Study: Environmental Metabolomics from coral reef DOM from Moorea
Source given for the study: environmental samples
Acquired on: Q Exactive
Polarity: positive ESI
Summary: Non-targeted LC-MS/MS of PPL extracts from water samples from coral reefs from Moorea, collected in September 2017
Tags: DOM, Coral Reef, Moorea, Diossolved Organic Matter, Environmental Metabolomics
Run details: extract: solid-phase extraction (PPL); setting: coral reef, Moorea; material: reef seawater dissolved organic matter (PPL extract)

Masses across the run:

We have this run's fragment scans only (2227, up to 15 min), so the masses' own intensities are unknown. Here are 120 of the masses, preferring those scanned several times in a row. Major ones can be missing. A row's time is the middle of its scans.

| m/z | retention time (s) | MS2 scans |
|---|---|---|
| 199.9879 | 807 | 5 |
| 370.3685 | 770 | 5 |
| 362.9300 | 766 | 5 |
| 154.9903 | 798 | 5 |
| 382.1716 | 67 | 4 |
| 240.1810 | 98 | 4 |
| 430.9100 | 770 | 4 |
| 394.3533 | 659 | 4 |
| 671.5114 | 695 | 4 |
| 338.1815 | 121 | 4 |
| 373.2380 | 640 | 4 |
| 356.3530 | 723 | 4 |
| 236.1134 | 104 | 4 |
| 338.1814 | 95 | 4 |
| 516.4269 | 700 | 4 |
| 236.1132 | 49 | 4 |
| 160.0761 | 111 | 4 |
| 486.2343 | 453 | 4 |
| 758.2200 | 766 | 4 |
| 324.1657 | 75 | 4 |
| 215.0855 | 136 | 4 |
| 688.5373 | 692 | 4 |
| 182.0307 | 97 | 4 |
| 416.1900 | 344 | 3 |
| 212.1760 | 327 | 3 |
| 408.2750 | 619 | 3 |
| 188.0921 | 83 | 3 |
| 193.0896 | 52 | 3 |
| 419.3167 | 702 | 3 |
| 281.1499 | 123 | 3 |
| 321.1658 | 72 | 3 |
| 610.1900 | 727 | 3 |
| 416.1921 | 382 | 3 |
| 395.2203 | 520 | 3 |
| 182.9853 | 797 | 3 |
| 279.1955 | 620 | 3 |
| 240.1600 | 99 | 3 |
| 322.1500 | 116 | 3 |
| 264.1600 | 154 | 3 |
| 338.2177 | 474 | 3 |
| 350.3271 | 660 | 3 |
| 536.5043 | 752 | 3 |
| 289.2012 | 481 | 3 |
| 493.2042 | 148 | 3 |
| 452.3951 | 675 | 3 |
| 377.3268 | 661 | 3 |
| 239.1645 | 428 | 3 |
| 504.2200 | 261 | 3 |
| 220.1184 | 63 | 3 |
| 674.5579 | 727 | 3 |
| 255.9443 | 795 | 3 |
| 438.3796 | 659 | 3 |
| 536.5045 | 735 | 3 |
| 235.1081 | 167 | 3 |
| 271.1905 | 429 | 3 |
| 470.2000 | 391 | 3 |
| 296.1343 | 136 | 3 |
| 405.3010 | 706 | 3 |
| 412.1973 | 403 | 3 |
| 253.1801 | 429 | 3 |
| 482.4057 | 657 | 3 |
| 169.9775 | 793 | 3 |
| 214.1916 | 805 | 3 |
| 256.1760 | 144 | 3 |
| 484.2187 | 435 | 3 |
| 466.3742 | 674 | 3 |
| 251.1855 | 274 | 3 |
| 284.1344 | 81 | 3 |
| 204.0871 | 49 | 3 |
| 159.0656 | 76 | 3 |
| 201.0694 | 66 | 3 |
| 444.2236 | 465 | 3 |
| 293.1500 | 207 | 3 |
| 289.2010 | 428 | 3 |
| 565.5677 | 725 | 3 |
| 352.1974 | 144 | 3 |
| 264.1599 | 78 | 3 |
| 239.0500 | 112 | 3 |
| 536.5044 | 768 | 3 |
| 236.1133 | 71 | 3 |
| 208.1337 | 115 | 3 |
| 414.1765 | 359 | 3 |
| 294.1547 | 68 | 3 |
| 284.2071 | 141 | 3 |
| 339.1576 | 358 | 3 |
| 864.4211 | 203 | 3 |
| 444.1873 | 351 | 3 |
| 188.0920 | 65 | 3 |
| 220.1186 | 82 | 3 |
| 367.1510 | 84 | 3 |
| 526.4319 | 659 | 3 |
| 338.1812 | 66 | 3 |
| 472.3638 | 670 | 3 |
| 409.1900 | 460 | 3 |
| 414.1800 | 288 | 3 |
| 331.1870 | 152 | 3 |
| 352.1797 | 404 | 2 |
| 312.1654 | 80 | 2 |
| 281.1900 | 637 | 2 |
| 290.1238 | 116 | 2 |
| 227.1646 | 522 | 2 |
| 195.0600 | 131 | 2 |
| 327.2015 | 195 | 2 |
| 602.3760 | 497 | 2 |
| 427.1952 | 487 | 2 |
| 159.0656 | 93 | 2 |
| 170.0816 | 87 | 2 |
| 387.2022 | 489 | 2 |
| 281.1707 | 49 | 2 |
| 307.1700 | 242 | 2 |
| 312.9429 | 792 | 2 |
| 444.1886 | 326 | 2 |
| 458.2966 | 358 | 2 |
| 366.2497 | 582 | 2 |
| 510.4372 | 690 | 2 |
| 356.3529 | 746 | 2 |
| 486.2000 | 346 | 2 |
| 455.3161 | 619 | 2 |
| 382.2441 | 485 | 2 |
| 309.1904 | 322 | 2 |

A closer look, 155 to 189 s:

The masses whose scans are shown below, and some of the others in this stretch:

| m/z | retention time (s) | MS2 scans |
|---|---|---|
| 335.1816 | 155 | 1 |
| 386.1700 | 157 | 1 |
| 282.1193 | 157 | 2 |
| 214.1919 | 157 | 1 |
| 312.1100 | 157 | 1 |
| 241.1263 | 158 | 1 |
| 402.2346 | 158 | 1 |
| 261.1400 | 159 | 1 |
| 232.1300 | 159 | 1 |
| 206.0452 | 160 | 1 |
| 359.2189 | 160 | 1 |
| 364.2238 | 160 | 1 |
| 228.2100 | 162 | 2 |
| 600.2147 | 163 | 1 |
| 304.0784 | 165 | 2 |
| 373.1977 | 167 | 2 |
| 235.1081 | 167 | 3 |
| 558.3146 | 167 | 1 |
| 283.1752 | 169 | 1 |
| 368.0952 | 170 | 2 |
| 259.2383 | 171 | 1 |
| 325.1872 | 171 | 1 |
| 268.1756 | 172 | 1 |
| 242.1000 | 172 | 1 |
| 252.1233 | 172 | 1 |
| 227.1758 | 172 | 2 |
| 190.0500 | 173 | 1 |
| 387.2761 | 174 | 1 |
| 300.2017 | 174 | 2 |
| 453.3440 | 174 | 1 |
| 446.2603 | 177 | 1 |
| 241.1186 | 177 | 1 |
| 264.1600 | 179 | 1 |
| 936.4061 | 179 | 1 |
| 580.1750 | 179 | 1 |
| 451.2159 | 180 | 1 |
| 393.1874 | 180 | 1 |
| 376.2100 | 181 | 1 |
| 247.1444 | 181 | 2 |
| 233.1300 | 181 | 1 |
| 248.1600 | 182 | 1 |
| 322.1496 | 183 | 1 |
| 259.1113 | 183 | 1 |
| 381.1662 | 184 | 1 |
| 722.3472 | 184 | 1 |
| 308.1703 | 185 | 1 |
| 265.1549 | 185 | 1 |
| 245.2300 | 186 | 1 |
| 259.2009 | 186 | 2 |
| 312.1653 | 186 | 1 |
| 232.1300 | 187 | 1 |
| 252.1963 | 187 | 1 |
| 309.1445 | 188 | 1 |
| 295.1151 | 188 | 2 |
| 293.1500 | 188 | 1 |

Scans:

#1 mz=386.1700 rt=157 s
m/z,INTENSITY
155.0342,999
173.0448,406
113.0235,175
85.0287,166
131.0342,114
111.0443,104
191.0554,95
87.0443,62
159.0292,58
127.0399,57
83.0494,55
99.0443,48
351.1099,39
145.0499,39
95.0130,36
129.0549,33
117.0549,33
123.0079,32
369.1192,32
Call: Low-mass fragments fit 173.0448 C7H9O5+, 159.0292 C6H7O5+, 155.0342 C7H7O4+, 131.0342 C5H7O4+, 113.0235 C5H5O3+, 111.0443 C6H7O2+, 87.0443 C4H7O2+, 85.0287 C4H5O2+, 83.0494 C5H7O+.

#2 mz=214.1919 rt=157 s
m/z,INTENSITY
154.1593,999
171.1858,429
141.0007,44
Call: Ion formula probably C11H24N3O+.
Peaks:
m/z 154.1593 C10H20N+ (CH4N2O lost)
m/z 171.1858 C10H23N2+ (HNCO lost)

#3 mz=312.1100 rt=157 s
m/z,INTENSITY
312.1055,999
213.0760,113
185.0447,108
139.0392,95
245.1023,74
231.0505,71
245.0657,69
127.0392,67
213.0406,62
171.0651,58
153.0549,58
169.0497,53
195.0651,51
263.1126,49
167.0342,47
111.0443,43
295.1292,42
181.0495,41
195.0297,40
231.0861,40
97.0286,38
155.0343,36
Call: Low-mass fragments fit 155.0343 C7H7O4+, 153.0549 C8H9O3+, 139.0392 C7H7O3+, 127.0392 C6H7O3+, 111.0443 C6H7O2+, 97.0286 C5H5O2+.

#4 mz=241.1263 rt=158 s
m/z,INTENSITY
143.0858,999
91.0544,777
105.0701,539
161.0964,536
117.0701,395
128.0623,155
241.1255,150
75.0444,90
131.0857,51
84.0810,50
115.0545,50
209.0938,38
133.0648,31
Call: Ranked ion formulas (unconfirmed): C13H21O2S+ 0.61. If C13H21O2S+: fragment formulas: 161.0964 C11H13O+, 143.0858 C11H11+, 131.0857 C10H11+, 117.0701 C9H9+, 115.0545 C9H7+, 105.0701 C8H9+, 91.0544 C7H7+, 75.0444 C3H7O2+.

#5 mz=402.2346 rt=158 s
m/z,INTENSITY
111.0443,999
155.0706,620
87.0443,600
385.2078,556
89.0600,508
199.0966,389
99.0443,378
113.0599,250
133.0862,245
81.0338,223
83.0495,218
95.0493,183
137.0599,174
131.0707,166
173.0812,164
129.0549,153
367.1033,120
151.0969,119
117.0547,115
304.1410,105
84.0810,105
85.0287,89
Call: Likely formula C16H32O10 ([M+NH4]+, ion C16H36NO10+). Class: Organooxygen compounds.
Peaks:
m/z 81.0338 C5H5O+
m/z 83.0495 C5H7O+
m/z 85.0287 C4H5O2+
m/z 87.0443 C4H7O2+
m/z 89.0600 C4H9O2+
m/z 95.0493 C6H7O+
m/z 99.0443 C5H7O2+
m/z 111.0443 C6H7O2+
m/z 113.0599 C6H9O2+
m/z 117.0547 C5H9O3+
m/z 129.0549 C6H9O3+
m/z 131.0707 C6H11O3+
m/z 133.0862 C6H13O3+
m/z 137.0599 C8H9O2+
m/z 151.0969 C6H15O4+
m/z 155.0706 C8H11O3+
m/z 173.0812 C8H13O4+
m/z 199.0966 C10H15O4+
m/z 385.2078 C16H33O10+ (NH3 lost)

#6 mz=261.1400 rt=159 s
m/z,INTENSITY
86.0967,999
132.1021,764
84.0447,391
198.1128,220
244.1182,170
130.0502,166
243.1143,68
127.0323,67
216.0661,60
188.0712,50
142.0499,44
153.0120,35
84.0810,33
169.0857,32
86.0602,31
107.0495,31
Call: Low-mass fragments fit 132.1021 C6H14NO2+, 86.0967 C5H12N+, 84.0447 C4H6NO+.

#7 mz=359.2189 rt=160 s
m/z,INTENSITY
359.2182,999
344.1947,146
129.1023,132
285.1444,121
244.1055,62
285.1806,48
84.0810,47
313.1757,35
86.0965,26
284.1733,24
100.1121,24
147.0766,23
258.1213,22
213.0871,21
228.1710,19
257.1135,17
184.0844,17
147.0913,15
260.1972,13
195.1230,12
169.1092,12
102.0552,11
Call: Low-mass fragments fit 147.0766 C5H11N2O3+, 129.1023 C6H13N2O+, 102.0552 C4H8NO2+, 100.1121 C6H14N+, 86.0965 C5H12N+, 84.0810 C5H10N+. Ranked ion formulas (unconfirmed): C17H31N2O6+ 0.08.

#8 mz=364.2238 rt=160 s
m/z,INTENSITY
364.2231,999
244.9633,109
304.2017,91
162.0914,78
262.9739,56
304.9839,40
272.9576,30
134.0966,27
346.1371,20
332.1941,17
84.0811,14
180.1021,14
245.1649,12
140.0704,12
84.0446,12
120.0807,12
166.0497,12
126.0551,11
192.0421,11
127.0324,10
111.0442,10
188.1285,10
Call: Losses from the precursor: C2H4O2 to 304.2017. Low-mass fragments fit 166.0497 C8H8NO3+, 140.0704 C7H10NO2+, 134.0966 C9H12N+, 126.0551 C6H8NO2+, 120.0807 C8H10N+, 111.0442 C6H7O2+, 84.0811 C5H10N+, 84.0446 C4H6NO+.

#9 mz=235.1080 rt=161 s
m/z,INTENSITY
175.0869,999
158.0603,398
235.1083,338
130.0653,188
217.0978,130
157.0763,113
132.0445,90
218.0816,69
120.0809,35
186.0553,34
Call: Likely formula C12H14N2O3 ([M+H]+, ion C12H15N2O3+).
Peaks:
m/z 130.0653 C9H8N+
m/z 132.0445 C8H6NO+
m/z 157.0763 C10H9N2+ (C2H6O3 lost)
m/z 158.0603 C10H8NO+ (C2H7NO2 lost)
m/z 175.0869 C10H11N2O+ (C2H4O2 lost)
m/z 217.0978 C12H13N2O2+ (H2O lost)
m/z 218.0816 C12H12NO3+ (NH3 lost)
m/z 235.1083 precursor
Possible structures for C12H14N2O3 [M+H]+ (probability):
COC(=O)C(N)CC1C(=O)Nc2ccccc21 (in silico), p=0.15
COC(=O)CC1c2ccccc2NC(=O)C1N, p=0.05
COC(=O)C1CC2c3ccccc3NOC2N1, p=0.05
COC(=O)C1CC2(O)c3ccccc3NC2N1, p=0.05
not listed, p=0.70

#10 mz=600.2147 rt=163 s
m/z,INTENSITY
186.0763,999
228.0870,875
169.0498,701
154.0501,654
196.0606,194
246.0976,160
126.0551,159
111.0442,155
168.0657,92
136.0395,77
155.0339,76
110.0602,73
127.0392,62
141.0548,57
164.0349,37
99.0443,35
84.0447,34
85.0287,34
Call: Composition C23H38NO17+; not identified further.
Peaks:
m/z 110.0602 C6H8NO+
m/z 111.0442 C6H7O2+
m/z 126.0551 C6H8NO2+
m/z 127.0392 C6H7O3+
m/z 136.0395 C7H6NO2+
m/z 141.0548 C7H9O3+
m/z 154.0501 C7H8NO3+
m/z 155.0339 C7H7O4+
m/z 168.0657 C8H10NO3+
m/z 169.0498 C8H9O4+
m/z 186.0763 C8H12NO4+
m/z 196.0606 C9H10NO4+
m/z 228.0870 C10H14NO5+
m/z 246.0976 C10H16NO6+

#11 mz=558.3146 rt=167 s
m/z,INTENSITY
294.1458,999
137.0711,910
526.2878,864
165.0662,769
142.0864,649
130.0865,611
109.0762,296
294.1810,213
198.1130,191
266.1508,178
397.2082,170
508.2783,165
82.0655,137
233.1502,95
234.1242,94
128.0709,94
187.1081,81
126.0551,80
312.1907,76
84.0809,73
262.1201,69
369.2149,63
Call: Losses from the precursor: CH4O to 526.2878. Low-mass fragments fit 142.0864 C7H12NO2+, 137.0711 C7H9N2O+, 130.0865 C6H12NO2+, 128.0709 C6H10NO2+, 126.0551 C6H8NO2+, 109.0762 C6H9N2+, 84.0809 C5H10N+, 82.0655 C5H8N+. Ranked ion formulas (unconfirmed): C25H44N5O9+ 0.10.

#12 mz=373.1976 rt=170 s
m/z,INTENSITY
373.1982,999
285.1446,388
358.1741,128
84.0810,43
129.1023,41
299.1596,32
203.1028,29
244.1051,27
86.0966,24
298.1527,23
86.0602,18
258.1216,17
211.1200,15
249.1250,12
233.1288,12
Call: Likely formula C17H28N2O7 ([M+H]+, ion C17H29N2O7+). Class: Carboxylic acids and derivatives.
Peaks:
m/z 84.0810 C5H10N+
m/z 86.0602 C4H8NO+
m/z 86.0966 C5H12N+
m/z 129.1023 C6H13N2O+
m/z 203.1028 C8H15N2O4+
m/z 285.1446 C13H21N2O5+ (C4H8O2 lost)
m/z 299.1596 C14H23N2O5+ (C3H6O2 lost)
m/z 358.1741 C16H26N2O7+•
m/z 373.1982 precursor

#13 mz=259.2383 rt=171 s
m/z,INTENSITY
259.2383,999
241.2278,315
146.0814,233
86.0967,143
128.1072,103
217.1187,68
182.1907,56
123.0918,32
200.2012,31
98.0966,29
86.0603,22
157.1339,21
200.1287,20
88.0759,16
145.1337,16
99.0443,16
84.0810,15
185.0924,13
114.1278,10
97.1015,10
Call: Likely formula C14H30N2O2 ([M+H]+, ion C14H31N2O2+).
Peaks:
m/z 84.0810 C5H10N+
m/z 86.0603 C4H8NO+
m/z 86.0967 C5H12N+
m/z 88.0759 C4H10NO+
m/z 98.0966 C6H12N+
m/z 99.0443 C5H7O2+
m/z 123.0918 C7H11N2+
m/z 128.1072 C7H14NO+
m/z 145.1337 C7H17N2O+
m/z 157.1339 C8H17N2O+
m/z 182.1907 C12H24N+ (C2H7NO2 lost)
m/z 200.2012 C12H26NO+ (C2H5NO lost)
m/z 241.2278 C14H29N2O+ (H2O lost)
m/z 259.2383 precursor

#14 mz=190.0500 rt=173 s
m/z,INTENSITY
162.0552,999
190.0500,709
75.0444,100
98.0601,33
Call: Likely formula C10H7NO3 ([M+H]+, ion C10H8NO3+).
Peaks:
m/z 162.0552 C9H8NO2+ (CO lost)
m/z 190.0500 precursor
Possible structures for C10H7NO3 [M+H]+ (probability):
Kynurenic acid, O=C(O)c1cc(=O)c2ccccc2[nH]1, p=0.26
(4-oxo-1H-quinolin-2-yl) formate, O=COc1cc(=O)c2ccccc2[nH]1, p=0.03
not listed, p=0.71

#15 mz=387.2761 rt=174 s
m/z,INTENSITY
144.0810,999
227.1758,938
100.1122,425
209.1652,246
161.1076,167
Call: Likely formula C22H34N4O2 ([M+H]+, ion C22H35N4O2+). Class: Indoles and derivatives.
Peaks:
m/z 100.1122 C6H14N+
m/z 144.0810 C10H10N+
m/z 161.1076 C10H13N2+
m/z 209.1652 C12H21N2O+
m/z 227.1758 C12H23N2O2+

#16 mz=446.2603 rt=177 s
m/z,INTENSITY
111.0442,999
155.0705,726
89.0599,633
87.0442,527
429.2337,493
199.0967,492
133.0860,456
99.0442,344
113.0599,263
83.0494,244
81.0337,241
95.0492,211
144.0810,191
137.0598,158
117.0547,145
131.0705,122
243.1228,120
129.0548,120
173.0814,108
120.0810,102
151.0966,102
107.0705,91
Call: Likely formula C18H36O11 ([M+NH4]+, ion C18H40NO11+).
Peaks:
m/z 81.0337 C5H5O+
m/z 83.0494 C5H7O+
m/z 87.0442 C4H7O2+
m/z 89.0599 C4H9O2+
m/z 95.0492 C6H7O+
m/z 99.0442 C5H7O2+
m/z 107.0705 C4H11O3+
m/z 111.0442 C6H7O2+
m/z 113.0599 C6H9O2+
m/z 117.0547 C5H9O3+
m/z 129.0548 C6H9O3+
m/z 131.0705 C6H11O3+
m/z 133.0860 C6H13O3+
m/z 137.0598 C8H9O2+
m/z 151.0966 C6H15O4+
m/z 155.0705 C8H11O3+
m/z 173.0814 C8H13O4+
m/z 199.0967 C10H15O4+
m/z 243.1228 C12H19O5+
m/z 429.2337 C18H37O11+ (NH3 lost)

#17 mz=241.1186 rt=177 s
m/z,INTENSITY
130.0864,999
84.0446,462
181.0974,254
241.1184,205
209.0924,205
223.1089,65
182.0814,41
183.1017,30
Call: Likely formula C11H16N2O4 ([M+H]+, ion C11H17N2O4+).
Peaks:
m/z 84.0446 C4H6NO+
m/z 130.0864 C6H12NO2+
m/z 181.0974 C9H13N2O2+ (C2H4O2 lost)
m/z 182.0814 C9H12NO3+ (C2H5NO lost)
m/z 209.0924 C10H13N2O3+ (CH4O lost)
m/z 223.1089 C11H15N2O3+ (H2O lost)
m/z 241.1184 precursor

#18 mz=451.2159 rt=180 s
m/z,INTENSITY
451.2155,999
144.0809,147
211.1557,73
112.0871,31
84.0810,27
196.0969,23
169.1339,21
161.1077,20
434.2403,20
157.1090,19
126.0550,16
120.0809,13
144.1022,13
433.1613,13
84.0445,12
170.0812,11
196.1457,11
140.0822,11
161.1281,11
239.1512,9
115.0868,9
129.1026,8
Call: Appears at about the same time as scan 16, and together they fit one molecule, C18H36O11, as [M+NH4]+ there and [M+Na]+ here. Without that clue: Low-mass fragments fit 170.0812 C8H12NO3+, 169.1339 C9H17N2O+, 161.1077 C10H13N2+, 157.1090 C6H13N4O+, 144.1022 C7H14NO2+, 144.0809 C10H10N+, 140.0822 C6H10N3O+, 129.1026 C6H13N2O+, 126.0550 C6H8NO2+, 120.0809 C8H10N+, 115.0868 C5H11N2O+, 112.0871 C5H10N3+, 84.0810 C5H10N+, 84.0445 C4H6NO+.

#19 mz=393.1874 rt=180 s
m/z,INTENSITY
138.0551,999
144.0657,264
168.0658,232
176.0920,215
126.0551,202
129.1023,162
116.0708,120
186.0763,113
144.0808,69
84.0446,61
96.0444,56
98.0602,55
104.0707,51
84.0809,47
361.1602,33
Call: Likely formula C16H28N2O9 ([M+H]+, ion C16H29N2O9+).
Peaks:
m/z 84.0446 C4H6NO+
m/z 84.0809 C5H10N+
m/z 96.0444 C5H6NO+
m/z 98.0602 C5H8NO+
m/z 104.0707 C4H10NO2+
m/z 116.0708 C5H10NO2+
m/z 126.0551 C6H8NO2+
m/z 129.1023 C6H13N2O+
m/z 138.0551 C7H8NO2+
m/z 144.0657 C6H10NO3+
m/z 144.0808 C10H10N+
m/z 168.0658 C8H10NO3+
m/z 176.0920 C7H14NO4+
m/z 186.0763 C8H12NO4+

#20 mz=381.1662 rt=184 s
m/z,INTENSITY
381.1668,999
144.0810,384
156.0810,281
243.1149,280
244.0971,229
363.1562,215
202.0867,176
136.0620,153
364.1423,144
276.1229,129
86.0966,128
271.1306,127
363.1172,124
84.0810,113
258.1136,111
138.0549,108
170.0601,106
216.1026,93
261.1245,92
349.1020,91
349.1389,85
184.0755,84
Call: Likely formula C18H24N2O7 ([M+H]+, ion C18H25N2O7+).
Peaks:
m/z 84.0810 C5H10N+
m/z 86.0966 C5H12N+
m/z 138.0549 C7H8NO2+
m/z 144.0810 C10H10N+
m/z 156.0810 C11H10N+
m/z 170.0601 C11H8NO+
m/z 184.0755 C12H10NO+
m/z 202.0867 C12H12NO2+
m/z 216.1026 C13H14NO2+
m/z 244.0971 C14H14NO3+
m/z 258.1136 C15H16NO3+
m/z 261.1245 C14H17N2O3+
m/z 276.1229 C15H18NO4+
m/z 349.1389 C17H21N2O6+ (CH4O lost)
m/z 363.1562 C18H23N2O6+ (H2O lost)
m/z 381.1668 precursor

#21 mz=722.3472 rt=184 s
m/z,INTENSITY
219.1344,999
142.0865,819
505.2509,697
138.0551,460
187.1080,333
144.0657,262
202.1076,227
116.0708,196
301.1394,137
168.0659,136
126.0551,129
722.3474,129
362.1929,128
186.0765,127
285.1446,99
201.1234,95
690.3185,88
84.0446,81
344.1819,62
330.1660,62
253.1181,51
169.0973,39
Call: Ranked ion formulas (unconfirmed): C33H53N3NaO13+ 0.56. The first would be C33H53N3O13 as [M+Na]+. If C33H53N3NaO13+: peaks explained: 362.1929 C15H28N3O7+, 344.1819 C15H26N3O6+, 330.1660 C14H24N3O6+, 301.1394 C13H21N2O6+, 285.1446 C13H21N2O5+, 253.1181 C12H17N2O4+, 219.1344 C9H19N2O4+, 202.1076 C9H16NO4+, 201.1234 C9H17N2O3+, 187.1080 C8H15N2O3+, 186.0765 C8H12NO4+, 168.0659 C8H10NO3+, 144.0657 C6H10NO3+, 142.0865 C7H12NO2+, 138.0551 C7H8NO2+, 126.0551 C6H8NO2+, 116.0708 C5H10NO2+, 84.0446 C4H6NO+.

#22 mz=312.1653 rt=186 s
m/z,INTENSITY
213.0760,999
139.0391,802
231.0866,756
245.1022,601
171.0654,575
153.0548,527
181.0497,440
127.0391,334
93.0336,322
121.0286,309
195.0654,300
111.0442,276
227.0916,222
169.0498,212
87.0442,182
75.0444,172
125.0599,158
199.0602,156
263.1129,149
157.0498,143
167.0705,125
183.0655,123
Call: Likely formula C12H22O8 ([M+NH4]+, ion C12H26NO8+).
Peaks:
m/z 75.0444 C3H7O2+
m/z 87.0442 C4H7O2+
m/z 93.0336 C6H5O+
m/z 111.0442 C6H7O2+
m/z 121.0286 C7H5O2+
m/z 125.0599 C7H9O2+
m/z 127.0391 C6H7O3+
m/z 139.0391 C7H7O3+
m/z 153.0548 C8H9O3+
m/z 157.0498 C7H9O4+
m/z 167.0705 C9H11O3+
m/z 169.0498 C8H9O4+
m/z 171.0654 C8H11O4+
m/z 181.0497 C9H9O4+
m/z 183.0655 C9H11O4+
m/z 195.0654 C10H11O4+
m/z 199.0602 C9H11O5+
m/z 213.0760 C10H13O5+
m/z 227.0916 C11H15O5+
m/z 231.0866 C10H15O6+
m/z 245.1022 C11H17O6+
m/z 263.1129 C11H19O7+

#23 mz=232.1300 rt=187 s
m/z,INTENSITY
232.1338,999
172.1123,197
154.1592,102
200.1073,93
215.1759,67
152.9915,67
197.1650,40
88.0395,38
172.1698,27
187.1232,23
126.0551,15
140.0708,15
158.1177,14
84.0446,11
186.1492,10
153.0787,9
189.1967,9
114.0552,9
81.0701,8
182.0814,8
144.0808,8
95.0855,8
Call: Low-mass fragments fit 158.1177 C8H16NO2+, 140.0708 C7H10NO2+, 126.0551 C6H8NO2+, 88.0395 C3H6NO2+, 84.0446 C4H6NO+.

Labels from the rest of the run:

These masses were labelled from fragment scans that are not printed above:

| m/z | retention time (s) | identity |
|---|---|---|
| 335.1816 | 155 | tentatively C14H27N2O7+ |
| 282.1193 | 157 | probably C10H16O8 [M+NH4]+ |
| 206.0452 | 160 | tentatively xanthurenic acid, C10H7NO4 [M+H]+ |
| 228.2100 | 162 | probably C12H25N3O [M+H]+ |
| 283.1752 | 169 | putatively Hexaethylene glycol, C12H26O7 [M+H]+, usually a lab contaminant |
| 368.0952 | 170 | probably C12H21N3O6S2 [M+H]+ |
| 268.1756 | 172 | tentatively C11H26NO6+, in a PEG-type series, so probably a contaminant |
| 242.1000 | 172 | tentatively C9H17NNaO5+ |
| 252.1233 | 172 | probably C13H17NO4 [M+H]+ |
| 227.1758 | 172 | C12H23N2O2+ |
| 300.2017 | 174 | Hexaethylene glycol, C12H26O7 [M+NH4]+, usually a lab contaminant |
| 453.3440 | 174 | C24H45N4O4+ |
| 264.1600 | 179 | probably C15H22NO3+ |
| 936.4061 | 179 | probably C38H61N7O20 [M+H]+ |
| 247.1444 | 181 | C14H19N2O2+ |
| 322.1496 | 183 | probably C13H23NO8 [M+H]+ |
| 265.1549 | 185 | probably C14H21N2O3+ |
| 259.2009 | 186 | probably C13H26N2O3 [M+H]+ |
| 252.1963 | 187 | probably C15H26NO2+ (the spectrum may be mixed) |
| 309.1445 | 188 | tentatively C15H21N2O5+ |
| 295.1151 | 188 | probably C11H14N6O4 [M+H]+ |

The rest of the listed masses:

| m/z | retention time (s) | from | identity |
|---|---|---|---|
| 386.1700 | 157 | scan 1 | not assigned |
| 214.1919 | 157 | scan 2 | tentatively C11H24N3O+ |
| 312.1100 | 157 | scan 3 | not assigned |
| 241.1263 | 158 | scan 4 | not assigned |
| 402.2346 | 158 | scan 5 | probably C16H32O10 [M+NH4]+ |
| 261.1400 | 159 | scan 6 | not assigned |
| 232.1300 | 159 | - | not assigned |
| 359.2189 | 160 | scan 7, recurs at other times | not assigned (perhaps background, or a peak's tail) |
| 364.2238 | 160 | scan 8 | not assigned |
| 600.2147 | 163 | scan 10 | C23H38NO17+ |
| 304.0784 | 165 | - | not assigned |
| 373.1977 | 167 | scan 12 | probably C17H28N2O7 [M+H]+ |
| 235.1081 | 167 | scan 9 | probably C12H14N2O3 [M+H]+ |
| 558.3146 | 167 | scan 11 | not assigned |
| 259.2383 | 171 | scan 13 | probably C14H30N2O2 [M+H]+ |
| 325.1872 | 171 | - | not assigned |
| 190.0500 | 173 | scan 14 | probably C10H7NO3 [M+H]+ |
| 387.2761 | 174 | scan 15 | probably C22H34N4O2 [M+H]+ |
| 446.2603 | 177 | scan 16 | probably C18H36O11 [M+NH4]+ |
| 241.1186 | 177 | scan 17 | probably C11H16N2O4 [M+H]+ |
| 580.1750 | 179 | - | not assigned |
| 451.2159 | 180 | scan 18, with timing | probably [M+Na]+ of the molecule that gives 446.2603 (C18H36O11) |
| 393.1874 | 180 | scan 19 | probably C16H28N2O9 [M+H]+ |
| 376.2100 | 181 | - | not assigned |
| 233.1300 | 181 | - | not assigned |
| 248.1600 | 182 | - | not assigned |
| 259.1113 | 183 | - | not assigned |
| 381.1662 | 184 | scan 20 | probably C18H24N2O7 [M+H]+ |
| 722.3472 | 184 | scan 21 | not assigned |
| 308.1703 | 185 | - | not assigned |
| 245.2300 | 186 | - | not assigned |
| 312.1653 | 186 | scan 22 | probably C12H22O8 [M+NH4]+ |
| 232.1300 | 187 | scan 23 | not assigned |
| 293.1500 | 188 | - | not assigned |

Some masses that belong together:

- At 177 s, 2 masses probably come from one molecule, C18H36O11: 446.2603 [M+NH4]+ and 451.2159 [M+Na]+.